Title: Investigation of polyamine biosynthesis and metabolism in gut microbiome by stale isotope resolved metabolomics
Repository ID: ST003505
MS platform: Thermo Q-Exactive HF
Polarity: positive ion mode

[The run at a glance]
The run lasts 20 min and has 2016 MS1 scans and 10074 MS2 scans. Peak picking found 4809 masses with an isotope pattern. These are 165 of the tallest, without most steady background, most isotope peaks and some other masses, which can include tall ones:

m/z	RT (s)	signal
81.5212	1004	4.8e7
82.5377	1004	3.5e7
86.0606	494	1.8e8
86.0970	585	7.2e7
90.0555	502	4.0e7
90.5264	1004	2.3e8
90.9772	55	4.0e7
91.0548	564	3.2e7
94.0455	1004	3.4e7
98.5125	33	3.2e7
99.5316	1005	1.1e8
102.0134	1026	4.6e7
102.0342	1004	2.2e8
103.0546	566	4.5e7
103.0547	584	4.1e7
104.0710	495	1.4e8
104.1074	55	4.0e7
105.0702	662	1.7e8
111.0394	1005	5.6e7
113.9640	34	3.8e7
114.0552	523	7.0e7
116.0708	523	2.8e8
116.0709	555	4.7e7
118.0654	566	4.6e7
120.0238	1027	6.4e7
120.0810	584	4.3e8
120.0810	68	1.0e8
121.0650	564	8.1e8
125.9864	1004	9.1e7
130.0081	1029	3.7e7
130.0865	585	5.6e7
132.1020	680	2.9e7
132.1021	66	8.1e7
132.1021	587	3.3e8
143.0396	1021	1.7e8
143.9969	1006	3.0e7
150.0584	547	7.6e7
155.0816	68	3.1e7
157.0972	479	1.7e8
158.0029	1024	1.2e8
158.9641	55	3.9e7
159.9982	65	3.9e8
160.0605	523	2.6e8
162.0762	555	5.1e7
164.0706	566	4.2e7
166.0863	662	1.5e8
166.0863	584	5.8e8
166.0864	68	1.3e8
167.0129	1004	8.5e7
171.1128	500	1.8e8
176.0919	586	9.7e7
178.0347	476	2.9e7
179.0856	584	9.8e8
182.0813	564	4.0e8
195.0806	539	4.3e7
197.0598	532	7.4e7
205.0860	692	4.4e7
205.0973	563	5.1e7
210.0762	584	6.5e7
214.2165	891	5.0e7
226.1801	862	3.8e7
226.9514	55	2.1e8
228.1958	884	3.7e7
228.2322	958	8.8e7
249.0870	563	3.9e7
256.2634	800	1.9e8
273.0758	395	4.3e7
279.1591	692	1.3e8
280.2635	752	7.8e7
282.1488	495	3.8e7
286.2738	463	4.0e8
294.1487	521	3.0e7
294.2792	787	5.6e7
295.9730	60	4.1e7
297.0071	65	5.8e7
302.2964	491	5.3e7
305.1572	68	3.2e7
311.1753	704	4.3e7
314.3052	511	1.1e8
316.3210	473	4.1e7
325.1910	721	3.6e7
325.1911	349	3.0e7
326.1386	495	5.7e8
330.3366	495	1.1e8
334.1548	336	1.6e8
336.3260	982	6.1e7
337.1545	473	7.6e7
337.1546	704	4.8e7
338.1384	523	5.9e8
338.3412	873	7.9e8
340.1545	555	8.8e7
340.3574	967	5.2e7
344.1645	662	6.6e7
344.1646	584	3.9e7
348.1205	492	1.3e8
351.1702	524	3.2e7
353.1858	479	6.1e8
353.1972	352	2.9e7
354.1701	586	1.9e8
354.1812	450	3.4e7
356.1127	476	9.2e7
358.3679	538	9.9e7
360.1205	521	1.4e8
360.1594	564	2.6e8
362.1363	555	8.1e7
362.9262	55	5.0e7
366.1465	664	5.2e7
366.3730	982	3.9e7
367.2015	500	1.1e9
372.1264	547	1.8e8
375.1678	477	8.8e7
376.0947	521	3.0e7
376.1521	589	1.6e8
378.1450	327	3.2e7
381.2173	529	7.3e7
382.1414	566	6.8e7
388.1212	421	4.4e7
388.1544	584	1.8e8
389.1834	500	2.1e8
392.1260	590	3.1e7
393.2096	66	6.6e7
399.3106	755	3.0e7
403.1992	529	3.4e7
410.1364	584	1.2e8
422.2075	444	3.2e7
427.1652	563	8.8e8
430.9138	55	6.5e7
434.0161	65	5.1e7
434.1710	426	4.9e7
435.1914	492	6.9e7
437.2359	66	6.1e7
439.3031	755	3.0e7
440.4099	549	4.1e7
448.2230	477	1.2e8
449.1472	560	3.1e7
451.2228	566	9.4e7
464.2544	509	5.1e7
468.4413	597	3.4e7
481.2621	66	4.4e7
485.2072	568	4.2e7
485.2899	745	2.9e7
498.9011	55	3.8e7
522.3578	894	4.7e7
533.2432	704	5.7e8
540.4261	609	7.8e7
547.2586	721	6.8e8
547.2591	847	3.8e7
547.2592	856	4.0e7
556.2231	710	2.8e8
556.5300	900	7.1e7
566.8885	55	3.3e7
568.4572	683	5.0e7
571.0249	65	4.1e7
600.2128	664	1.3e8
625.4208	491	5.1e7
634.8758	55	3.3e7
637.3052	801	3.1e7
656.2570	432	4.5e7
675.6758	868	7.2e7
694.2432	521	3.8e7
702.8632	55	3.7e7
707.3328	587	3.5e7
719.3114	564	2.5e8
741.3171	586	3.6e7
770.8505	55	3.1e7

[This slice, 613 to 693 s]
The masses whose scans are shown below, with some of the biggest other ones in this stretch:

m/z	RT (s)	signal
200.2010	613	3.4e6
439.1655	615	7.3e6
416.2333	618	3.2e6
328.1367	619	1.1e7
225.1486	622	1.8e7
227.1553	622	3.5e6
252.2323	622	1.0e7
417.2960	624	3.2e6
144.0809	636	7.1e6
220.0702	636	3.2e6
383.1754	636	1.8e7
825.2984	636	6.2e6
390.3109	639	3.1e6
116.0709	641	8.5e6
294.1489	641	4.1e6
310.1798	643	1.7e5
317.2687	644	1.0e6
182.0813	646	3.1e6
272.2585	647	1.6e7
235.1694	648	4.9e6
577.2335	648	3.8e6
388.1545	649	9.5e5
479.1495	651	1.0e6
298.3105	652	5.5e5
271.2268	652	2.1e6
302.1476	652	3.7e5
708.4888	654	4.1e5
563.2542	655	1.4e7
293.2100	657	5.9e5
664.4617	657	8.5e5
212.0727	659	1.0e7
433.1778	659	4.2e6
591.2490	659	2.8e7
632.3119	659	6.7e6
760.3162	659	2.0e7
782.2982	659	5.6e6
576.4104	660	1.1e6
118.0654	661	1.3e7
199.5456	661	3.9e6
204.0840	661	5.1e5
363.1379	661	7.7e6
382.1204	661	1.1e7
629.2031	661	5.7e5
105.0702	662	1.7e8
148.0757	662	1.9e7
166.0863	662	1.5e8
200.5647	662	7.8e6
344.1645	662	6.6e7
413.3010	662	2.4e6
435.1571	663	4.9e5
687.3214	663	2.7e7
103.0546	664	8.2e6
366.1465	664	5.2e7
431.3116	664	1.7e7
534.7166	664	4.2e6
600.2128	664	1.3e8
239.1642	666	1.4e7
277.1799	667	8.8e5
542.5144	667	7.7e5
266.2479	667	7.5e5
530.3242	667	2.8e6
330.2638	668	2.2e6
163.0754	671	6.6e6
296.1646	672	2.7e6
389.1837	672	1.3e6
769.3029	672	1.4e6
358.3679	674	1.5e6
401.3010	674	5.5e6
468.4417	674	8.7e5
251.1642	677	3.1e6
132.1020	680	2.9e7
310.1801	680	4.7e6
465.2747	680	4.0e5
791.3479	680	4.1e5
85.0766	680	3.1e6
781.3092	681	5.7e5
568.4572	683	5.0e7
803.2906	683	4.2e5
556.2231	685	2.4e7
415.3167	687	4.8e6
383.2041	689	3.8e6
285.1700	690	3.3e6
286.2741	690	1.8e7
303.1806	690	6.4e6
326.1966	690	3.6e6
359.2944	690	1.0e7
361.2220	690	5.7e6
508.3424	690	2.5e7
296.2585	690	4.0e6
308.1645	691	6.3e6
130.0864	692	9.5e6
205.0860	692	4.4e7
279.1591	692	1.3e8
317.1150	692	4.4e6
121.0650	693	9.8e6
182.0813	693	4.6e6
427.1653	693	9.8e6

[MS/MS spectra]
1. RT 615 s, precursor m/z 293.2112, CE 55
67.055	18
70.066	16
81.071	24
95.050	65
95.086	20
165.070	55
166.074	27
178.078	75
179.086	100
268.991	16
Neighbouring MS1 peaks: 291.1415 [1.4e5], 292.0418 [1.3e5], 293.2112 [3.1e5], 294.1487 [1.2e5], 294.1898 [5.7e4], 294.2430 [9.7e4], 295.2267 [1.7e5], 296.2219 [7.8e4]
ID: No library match. Formula: undetermined. Low-mass fragments fit 95.086 C7H11+, 95.050 C6H7O+, 81.071 C6H9+, 70.066 C4H8N+, 67.055 C5H7+.

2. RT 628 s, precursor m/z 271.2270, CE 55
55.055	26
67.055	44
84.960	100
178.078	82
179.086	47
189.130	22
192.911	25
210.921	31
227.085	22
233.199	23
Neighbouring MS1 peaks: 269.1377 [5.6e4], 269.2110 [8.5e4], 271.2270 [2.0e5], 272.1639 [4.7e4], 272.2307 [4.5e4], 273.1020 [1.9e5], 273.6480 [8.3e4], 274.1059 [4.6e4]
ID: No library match. Formula: undetermined. Low-mass fragments fit 67.055 C5H7+.

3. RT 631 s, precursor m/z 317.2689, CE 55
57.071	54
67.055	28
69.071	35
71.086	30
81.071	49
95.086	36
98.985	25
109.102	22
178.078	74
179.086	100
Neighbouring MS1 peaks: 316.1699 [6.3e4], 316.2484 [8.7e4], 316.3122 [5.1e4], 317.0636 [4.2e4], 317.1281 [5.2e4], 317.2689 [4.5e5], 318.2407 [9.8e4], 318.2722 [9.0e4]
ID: C18H37O4+; most likely C18H36O4 as [M+H]+. No structure assigned. Some main peaks are unassigned, so the spectrum may be mixed.

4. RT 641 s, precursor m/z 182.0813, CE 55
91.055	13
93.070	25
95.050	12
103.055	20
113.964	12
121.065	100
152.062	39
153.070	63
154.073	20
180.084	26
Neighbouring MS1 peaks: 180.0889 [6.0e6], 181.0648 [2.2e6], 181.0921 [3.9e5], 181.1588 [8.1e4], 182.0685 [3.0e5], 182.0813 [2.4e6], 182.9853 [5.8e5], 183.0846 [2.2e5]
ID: The ion is C9H12NO3+.
Fragment ions: 91.055 C7H7+ (C2H5NO3 lost); 93.070 C7H9+ (C2H3NO3 lost); 95.050 C6H7O+ (C3H5NO2 lost); 103.055 C8H7+ (CH5NO3 lost); 121.065 C8H9O+ (CH3NO2 lost)

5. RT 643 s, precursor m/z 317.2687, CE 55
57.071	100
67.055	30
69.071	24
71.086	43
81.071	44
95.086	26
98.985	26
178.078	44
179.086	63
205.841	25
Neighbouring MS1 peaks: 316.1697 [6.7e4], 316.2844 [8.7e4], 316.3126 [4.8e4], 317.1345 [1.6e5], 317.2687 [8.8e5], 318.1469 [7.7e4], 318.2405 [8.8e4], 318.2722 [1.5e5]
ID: C18H37O4+; most likely C18H36O4 as [M+H]+. No structure assigned.
Fragment ions: 57.071 C4H9+; 67.055 C5H7+; 69.071 C5H9+; 71.086 C5H11+; 81.071 C6H9+; 95.086 C7H11+

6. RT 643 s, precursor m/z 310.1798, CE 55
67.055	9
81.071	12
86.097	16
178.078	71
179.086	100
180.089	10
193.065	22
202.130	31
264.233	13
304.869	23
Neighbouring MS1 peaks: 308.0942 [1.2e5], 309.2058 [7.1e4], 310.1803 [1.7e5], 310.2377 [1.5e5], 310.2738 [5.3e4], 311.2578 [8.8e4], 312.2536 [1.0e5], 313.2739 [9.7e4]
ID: Best ion formula, uncertain: C20H24NO2+. The spectrum may be mixed.
Fragment ions: 67.055 C5H7+; 81.071 C6H9+; 86.097 C5H12N+; 178.078 C14H10+•; 179.086 C14H11+ (C6H13NO2 lost); 193.065 C14H9O+ (C6H15NO lost)

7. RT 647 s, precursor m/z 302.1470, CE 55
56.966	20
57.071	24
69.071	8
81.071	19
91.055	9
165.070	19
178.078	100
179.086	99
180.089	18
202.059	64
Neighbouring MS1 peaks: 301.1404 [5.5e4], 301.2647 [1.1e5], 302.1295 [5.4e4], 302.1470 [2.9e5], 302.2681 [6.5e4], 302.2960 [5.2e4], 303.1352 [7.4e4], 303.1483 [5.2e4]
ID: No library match. Formula: undetermined. Low-mass fragments fit 91.055 C7H7+, 81.071 C6H9+, 69.071 C5H9+.

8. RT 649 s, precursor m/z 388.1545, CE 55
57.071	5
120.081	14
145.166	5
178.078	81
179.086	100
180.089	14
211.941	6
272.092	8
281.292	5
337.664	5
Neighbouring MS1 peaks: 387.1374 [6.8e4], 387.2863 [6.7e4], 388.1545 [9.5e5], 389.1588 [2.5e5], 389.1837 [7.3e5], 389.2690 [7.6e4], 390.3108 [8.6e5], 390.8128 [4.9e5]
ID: C24H22NO4+; most likely C24H21NO4 as [M+H]+. No structure assigned.
Ranked candidates for C24H21NO4 [M+H]+: 50% Fmoc-phenylalanine, O=C(NC(Cc1ccccc1)C(=O)O)OCC1c2ccccc2-c2ccccc21; 5% CN(C(=O)OCC1c2ccccc2-c2ccccc21)C(C(=O)O)c1ccccc1; 5% O=C(NCC(C(=O)O)c1ccccc1)OCC1c2ccccc2-c2ccccc21; 40% something else
Fragment ions: 57.071 C4H9+; 120.081 C8H10N+; 178.078 C14H10+•; 179.086 C14H11+

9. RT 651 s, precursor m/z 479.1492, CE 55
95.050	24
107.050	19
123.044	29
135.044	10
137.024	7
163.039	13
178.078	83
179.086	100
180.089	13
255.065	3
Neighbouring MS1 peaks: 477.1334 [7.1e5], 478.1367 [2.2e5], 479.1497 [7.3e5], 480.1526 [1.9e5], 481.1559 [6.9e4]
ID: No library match. Formula: undetermined. Low-mass fragments fit 137.024 C7H5O3+, 123.044 C7H7O2+, 107.050 C7H7O+, 95.050 C6H7O+.

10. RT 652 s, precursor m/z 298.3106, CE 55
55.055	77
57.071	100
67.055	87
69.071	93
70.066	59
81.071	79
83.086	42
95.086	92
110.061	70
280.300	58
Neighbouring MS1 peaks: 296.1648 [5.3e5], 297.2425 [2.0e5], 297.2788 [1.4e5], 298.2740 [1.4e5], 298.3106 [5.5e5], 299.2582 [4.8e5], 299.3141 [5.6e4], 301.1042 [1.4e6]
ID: C19H40NO+; most likely C19H39NO as [M+H]+. No structure assigned.
Fragment ions: 55.055 C4H7+; 57.071 C4H9+; 67.055 C5H7+; 69.071 C5H9+; 70.066 C4H8N+; 81.071 C6H9+; 83.086 C6H11+; 95.086 C7H11+; 280.300 C19H38N+ (H2O lost)

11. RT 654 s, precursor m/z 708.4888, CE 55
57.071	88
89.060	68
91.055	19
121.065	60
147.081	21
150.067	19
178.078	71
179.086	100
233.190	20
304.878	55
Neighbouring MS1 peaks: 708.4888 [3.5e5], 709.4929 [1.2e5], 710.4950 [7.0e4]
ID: Best ion formula, uncertain: C36H70NO12+. This spectrum alone may not be enough to confirm it.
Ranked candidates for C36H66O12 [M+NH4]+: 15% Octoxynol-11, CC(C)(C)CC(C)(C)c1ccc(OCCOCCOCCOCCOCCOCCOCCOCCOCCOCCOCCO)cc1; 8% CCCCCCCCc1ccc(OCCOCCOCCOCCOCCOCCOCCOCCOCCOCCOCCO)cc1; 77% something else
Fragment ions: 57.071 C4H9+; 89.060 C4H9O2+; 91.055 C7H7+; 121.065 C8H9O+; 147.081 C10H11O+; 150.067 C9H10O2+•; 178.078 C14H10+•; 179.086 C14H11+; 233.190 C16H25O+

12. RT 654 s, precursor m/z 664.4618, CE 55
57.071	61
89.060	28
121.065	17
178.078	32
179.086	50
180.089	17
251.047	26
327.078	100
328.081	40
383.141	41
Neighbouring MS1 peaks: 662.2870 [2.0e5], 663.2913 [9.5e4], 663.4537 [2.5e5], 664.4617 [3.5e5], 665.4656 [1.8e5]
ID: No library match. Formula: undetermined. Low-mass fragments fit 121.065 C8H9O+, 89.060 C4H9O2+.

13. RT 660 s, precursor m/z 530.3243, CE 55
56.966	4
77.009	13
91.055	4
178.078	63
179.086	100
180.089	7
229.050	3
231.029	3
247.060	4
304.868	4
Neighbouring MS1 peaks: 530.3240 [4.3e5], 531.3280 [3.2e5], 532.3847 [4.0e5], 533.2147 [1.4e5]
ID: Best ion formula, uncertain: C32H45NNaO4+. This ion alone may not settle the call.
Fragment ions: 91.055 C7H7+; 178.078 C14H10+•; 179.086 C14H11+

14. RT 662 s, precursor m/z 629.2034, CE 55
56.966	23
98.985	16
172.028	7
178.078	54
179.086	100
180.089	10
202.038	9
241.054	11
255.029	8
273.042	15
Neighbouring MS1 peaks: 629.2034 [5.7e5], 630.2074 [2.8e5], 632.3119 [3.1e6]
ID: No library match. Formula: undetermined.

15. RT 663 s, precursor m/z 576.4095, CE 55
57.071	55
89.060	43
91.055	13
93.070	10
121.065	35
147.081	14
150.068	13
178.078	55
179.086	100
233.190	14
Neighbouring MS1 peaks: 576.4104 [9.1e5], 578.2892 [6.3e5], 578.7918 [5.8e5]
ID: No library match. Formula: undetermined. Low-mass fragments fit 147.081 C10H11O+, 121.065 C8H9O+, 93.070 C7H9+, 91.055 C7H7+, 89.060 C4H9O2+.

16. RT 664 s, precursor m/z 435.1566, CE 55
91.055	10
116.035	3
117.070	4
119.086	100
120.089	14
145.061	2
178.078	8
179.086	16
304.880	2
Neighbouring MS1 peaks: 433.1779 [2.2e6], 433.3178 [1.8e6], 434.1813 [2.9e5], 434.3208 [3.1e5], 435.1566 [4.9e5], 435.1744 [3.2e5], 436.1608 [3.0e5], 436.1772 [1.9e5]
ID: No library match. Formula: undetermined. Low-mass fragments fit 119.086 C9H11+, 91.055 C7H7+.

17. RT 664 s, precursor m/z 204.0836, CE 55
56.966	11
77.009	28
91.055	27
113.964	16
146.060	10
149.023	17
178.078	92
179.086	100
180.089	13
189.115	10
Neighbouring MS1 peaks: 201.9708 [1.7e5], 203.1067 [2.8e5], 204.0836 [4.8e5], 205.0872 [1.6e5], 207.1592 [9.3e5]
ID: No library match. Formula: undetermined. Low-mass fragments fit 91.055 C7H7+.

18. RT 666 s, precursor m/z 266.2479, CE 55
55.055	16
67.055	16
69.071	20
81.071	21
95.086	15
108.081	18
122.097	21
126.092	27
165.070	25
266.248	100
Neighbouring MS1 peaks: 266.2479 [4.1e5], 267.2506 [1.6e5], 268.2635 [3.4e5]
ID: The ion is C17H32NO+.
Fragment ions: 55.055 C4H7+; 67.055 C5H7+ (C12H25NO lost); 69.071 C5H9+ (C12H23NO lost); 81.071 C6H9+ (C11H23NO lost); 95.086 C7H11+ (C10H21NO lost); 108.081 C7H10N+ (C10H22O lost); 122.097 C8H12N+ (C9H20O lost); 126.092 C7H12NO+ (C10H20 lost); 266.248 precursor

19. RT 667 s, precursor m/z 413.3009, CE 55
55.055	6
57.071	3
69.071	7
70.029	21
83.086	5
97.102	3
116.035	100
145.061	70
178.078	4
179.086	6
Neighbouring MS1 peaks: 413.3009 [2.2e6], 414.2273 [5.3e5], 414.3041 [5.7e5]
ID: The ion is C22H41N2O5+.
Fragment ions: 55.055 C4H7+; 69.071 C5H9+; 70.029 C3H4NO+; 83.086 C6H11+; 116.035 C4H6NO3+; 145.061 C5H9N2O3+; 179.086 C14H11+

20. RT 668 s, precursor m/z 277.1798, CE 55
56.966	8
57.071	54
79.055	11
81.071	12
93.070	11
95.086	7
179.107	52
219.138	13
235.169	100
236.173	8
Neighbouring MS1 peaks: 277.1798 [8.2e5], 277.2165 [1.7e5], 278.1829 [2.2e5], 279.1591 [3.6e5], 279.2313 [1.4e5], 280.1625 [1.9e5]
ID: The ion is C17H25O3+.
Fragment ions: 57.071 C4H9+; 79.055 C6H7+ (C11H18O3 lost); 81.071 C6H9+ (C11H16O3 lost); 93.070 C7H9+ (C10H16O3 lost); 95.086 C7H11+ (C10H14O3 lost); 179.107 C11H15O2+ (C6H10O lost); 219.138 C14H19O2+ (C3H6O lost); 235.169 C15H23O2+ (C2H2O lost)

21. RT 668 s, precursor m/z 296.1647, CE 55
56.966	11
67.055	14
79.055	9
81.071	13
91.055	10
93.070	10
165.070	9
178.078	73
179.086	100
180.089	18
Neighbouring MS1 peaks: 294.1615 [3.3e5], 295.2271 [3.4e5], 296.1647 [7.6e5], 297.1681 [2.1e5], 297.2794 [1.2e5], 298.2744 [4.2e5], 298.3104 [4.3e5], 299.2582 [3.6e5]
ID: The ion is C19H22NO2+.
Fragment ions: 67.055 C5H7+; 79.055 C6H7+; 81.071 C6H9+; 91.055 C7H7+; 93.070 C7H9+; 165.070 C13H9+ (C6H13NO2 lost); 178.078 C14H10+•; 179.086 C14H11+ (C5H11NO2 lost)

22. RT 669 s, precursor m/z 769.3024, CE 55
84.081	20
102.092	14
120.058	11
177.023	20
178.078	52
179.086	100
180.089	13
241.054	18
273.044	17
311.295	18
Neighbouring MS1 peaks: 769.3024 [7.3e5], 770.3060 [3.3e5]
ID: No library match. Formula: undetermined. Low-mass fragments fit 102.092 C5H12NO+, 84.081 C5H10N+.

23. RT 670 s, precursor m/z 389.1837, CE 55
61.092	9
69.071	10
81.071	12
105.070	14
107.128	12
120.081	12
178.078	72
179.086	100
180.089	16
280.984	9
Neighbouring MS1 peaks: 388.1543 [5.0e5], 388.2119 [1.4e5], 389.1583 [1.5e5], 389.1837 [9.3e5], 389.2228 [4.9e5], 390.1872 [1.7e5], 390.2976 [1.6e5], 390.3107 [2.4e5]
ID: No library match. Formula: undetermined. Low-mass fragments fit 120.081 C8H10N+, 105.070 C8H9+, 81.071 C6H9+, 69.071 C5H9+.

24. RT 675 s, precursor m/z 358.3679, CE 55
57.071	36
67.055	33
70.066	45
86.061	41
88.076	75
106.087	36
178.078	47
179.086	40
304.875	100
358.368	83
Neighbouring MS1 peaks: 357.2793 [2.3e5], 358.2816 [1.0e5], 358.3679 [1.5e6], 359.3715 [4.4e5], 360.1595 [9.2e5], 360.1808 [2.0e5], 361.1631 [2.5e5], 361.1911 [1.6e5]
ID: The ion is C22H48NO2+. A better scan would help confirm this.
Fragment ions: 57.071 C4H9+; 67.055 C5H7+; 358.368 precursor

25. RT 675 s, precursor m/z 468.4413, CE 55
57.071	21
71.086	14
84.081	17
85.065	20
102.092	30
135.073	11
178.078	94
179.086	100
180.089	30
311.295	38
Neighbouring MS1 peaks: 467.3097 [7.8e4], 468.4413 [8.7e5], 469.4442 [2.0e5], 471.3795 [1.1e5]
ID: Best ion formula, uncertain: C29H58NO3+.

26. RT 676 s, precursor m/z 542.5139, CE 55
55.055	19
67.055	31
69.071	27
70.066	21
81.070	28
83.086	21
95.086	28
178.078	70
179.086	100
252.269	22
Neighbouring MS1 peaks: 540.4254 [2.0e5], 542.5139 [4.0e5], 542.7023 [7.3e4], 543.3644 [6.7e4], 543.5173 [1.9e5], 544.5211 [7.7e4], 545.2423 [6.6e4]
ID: The ion is C33H68NO4+. Class: Sphingolipids.
Fragment ions: 55.055 C4H7+; 67.055 C5H7+; 69.071 C5H9+; 70.066 C4H8N+; 81.070 C6H9+; 83.086 C6H11+; 95.086 C7H11+; 252.269 C17H34N+

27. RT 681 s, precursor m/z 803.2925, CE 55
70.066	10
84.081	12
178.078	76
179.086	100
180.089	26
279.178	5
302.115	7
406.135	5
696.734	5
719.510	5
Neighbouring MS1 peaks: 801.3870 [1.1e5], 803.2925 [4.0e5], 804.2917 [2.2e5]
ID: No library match. Formula: undetermined. Low-mass fragments fit 84.081 C5H10N+, 70.066 C4H8N+.

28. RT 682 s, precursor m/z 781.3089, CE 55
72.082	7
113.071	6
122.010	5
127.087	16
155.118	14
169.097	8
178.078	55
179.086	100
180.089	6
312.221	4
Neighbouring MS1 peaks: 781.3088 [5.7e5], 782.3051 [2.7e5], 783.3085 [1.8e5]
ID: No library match. Formula: undetermined. Low-mass fragments fit 127.087 C6H11N2O+, 113.071 C5H9N2O+, 72.082 C4H10N+.

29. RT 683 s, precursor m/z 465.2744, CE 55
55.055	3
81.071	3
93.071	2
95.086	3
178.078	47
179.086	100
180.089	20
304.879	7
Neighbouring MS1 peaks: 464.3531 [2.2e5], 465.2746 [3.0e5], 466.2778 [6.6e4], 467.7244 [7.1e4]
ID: Best ion formula, uncertain: C28H37N2O4+.
Fragment ions: 178.078 C14H10+•; 179.086 C14H11+

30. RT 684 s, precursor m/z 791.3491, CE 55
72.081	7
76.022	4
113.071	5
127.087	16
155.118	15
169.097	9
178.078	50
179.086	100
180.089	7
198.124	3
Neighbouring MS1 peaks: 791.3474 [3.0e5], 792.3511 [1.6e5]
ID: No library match. Formula: undetermined. Low-mass fragments fit 127.087 C6H11N2O+, 113.071 C5H9N2O+, 72.081 C4H10N+.

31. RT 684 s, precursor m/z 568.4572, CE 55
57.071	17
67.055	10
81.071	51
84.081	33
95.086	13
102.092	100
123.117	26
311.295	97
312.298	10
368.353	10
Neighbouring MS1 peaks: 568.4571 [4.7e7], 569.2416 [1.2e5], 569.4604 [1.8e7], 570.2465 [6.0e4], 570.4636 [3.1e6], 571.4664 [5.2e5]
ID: C33H62NO6+; most likely C33H61NO6 as [M+H]+. No structure assigned.
Ranked candidates for C33H61NO6 [M+H]+: 13% CCCCCCCCCCCCCCCCCC(=O)OCCN1C(C)(C)CC(OC(=O)CCC(=O)O)CC1(C)C (in silico); 87% something else
Fragment ions: 57.071 C4H9+; 67.055 C5H7+; 81.071 C6H9+; 84.081 C5H10N+; 95.086 C7H11+; 102.092 C5H12NO+; 123.117 C9H15+

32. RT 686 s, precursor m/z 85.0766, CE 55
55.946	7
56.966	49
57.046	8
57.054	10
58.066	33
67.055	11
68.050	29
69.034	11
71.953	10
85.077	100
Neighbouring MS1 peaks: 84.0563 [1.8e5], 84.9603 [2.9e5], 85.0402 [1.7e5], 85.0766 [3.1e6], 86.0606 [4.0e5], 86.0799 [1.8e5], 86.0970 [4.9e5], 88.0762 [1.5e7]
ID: Best ion formula, uncertain: C4H9N2+.

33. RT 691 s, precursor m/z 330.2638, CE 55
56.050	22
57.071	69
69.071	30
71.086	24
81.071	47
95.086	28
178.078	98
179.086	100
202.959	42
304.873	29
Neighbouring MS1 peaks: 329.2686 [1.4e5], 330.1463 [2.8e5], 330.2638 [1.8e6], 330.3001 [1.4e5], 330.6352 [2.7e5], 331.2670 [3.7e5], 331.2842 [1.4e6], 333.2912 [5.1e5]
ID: Best ion formula, uncertain: C18H36NO4+. This spectrum alone may not be enough to confirm it.

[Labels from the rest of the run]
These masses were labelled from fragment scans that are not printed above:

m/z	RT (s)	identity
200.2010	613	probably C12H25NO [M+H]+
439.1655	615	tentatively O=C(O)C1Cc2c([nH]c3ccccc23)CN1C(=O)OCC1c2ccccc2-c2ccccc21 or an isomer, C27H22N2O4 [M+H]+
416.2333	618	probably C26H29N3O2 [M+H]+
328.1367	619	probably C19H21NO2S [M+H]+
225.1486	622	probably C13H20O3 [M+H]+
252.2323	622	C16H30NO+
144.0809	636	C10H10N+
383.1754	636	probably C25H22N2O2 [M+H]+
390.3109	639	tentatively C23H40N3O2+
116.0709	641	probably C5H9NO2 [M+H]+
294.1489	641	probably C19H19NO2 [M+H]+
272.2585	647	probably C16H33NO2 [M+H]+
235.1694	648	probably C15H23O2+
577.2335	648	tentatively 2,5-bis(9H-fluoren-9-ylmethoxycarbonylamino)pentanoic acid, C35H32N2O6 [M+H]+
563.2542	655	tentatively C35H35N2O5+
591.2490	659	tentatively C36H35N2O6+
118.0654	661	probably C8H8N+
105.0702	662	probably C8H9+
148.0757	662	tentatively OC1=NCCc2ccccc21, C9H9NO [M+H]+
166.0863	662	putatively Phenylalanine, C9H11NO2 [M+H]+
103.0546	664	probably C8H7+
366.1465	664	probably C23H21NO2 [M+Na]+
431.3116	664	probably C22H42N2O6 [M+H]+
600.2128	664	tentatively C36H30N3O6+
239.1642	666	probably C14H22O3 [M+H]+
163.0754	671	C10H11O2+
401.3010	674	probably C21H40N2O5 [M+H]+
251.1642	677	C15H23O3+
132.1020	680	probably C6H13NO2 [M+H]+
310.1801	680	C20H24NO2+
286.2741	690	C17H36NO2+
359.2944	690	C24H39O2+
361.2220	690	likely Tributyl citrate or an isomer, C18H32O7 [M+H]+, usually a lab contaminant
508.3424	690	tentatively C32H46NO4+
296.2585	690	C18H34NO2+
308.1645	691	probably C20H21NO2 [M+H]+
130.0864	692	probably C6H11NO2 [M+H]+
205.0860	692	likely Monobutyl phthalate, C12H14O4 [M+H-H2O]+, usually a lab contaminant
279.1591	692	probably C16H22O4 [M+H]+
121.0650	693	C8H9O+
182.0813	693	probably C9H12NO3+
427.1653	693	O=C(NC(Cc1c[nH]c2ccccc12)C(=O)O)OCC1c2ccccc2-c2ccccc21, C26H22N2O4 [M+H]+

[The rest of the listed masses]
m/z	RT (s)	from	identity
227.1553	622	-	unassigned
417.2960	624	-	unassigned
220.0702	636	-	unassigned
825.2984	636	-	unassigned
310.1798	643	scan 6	tentatively C20H24NO2+ (the spectrum may be mixed)
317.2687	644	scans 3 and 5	probably C18H36O4 [M+H]+ (the spectrum may be mixed)
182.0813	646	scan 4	C9H12NO3+
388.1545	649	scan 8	probably C24H21NO4 [M+H]+
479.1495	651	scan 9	unassigned
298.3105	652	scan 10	probably C19H39NO [M+H]+
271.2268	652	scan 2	unassigned
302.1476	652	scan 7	unassigned
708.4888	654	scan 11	tentatively C36H70NO12+
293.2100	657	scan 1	unassigned
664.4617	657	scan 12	unassigned
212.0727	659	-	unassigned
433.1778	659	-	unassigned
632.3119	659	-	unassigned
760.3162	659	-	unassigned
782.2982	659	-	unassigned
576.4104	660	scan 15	unassigned
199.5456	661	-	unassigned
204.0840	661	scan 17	unassigned
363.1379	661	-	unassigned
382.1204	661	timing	probably [M+K]+ of the molecule that gives 366.1465 (C23H21NO2)
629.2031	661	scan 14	unassigned
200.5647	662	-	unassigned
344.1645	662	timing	probably [M+H]+ of the molecule that gives 366.1465 (C23H21NO2)
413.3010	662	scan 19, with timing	probably [M+H-H2O]+ of the molecule that gives 431.3116 (C22H42N2O6)
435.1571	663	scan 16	unassigned
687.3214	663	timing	probably [2M+H]+ of the molecule that gives 366.1465 (C23H21NO2)
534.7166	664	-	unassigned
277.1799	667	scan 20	C17H25O3+
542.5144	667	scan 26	C33H68NO4+
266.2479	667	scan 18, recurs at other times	C17H32NO+ (perhaps background, or a peak's tail)
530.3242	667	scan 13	tentatively C32H45NNaO4+
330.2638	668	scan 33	tentatively C18H36NO4+
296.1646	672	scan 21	C19H22NO2+
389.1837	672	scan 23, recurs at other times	unassigned (perhaps background, or a peak's tail)
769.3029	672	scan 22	unassigned
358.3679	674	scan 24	probably C22H48NO2+
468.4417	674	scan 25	tentatively C29H58NO3+
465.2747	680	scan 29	tentatively C28H37N2O4+
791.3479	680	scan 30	unassigned
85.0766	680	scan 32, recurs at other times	tentatively C4H9N2+ (perhaps background, or a peak's tail)
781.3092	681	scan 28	unassigned
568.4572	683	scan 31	probably C33H61NO6 [M+H]+
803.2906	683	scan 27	unassigned
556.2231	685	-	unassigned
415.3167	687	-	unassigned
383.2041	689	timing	probably [M+Na]+ of the molecule that gives 361.2220 (likely Tributyl citrate or an isomer), usually a lab contaminant
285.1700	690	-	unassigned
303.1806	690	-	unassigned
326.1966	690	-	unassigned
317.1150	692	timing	probably [M+K]+ of the molecule that gives 279.1591 (C16H22O4)

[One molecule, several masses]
- At 664 s, 4 masses probably come from one molecule, C23H21NO2: 366.1465 [M+Na]+, 344.1645 [M+H]+, 382.1204 [M+K]+ and 687.3214 [2M+H]+.
- At 664 s, 2 masses probably come from one molecule, C22H42N2O6: 431.3116 [M+H]+ and 413.3010 [M+H-H2O]+.
- At 690 s, 2 masses probably come from one molecule, likely Tributyl citrate or an isomer (C18H32O7), usually a lab contaminant: 361.2220 [M+H]+ and 383.2041 [M+Na]+.
- At 692 s, 2 masses probably come from one molecule, C16H22O4: 279.1591 [M+H]+ and 317.1150 [M+K]+.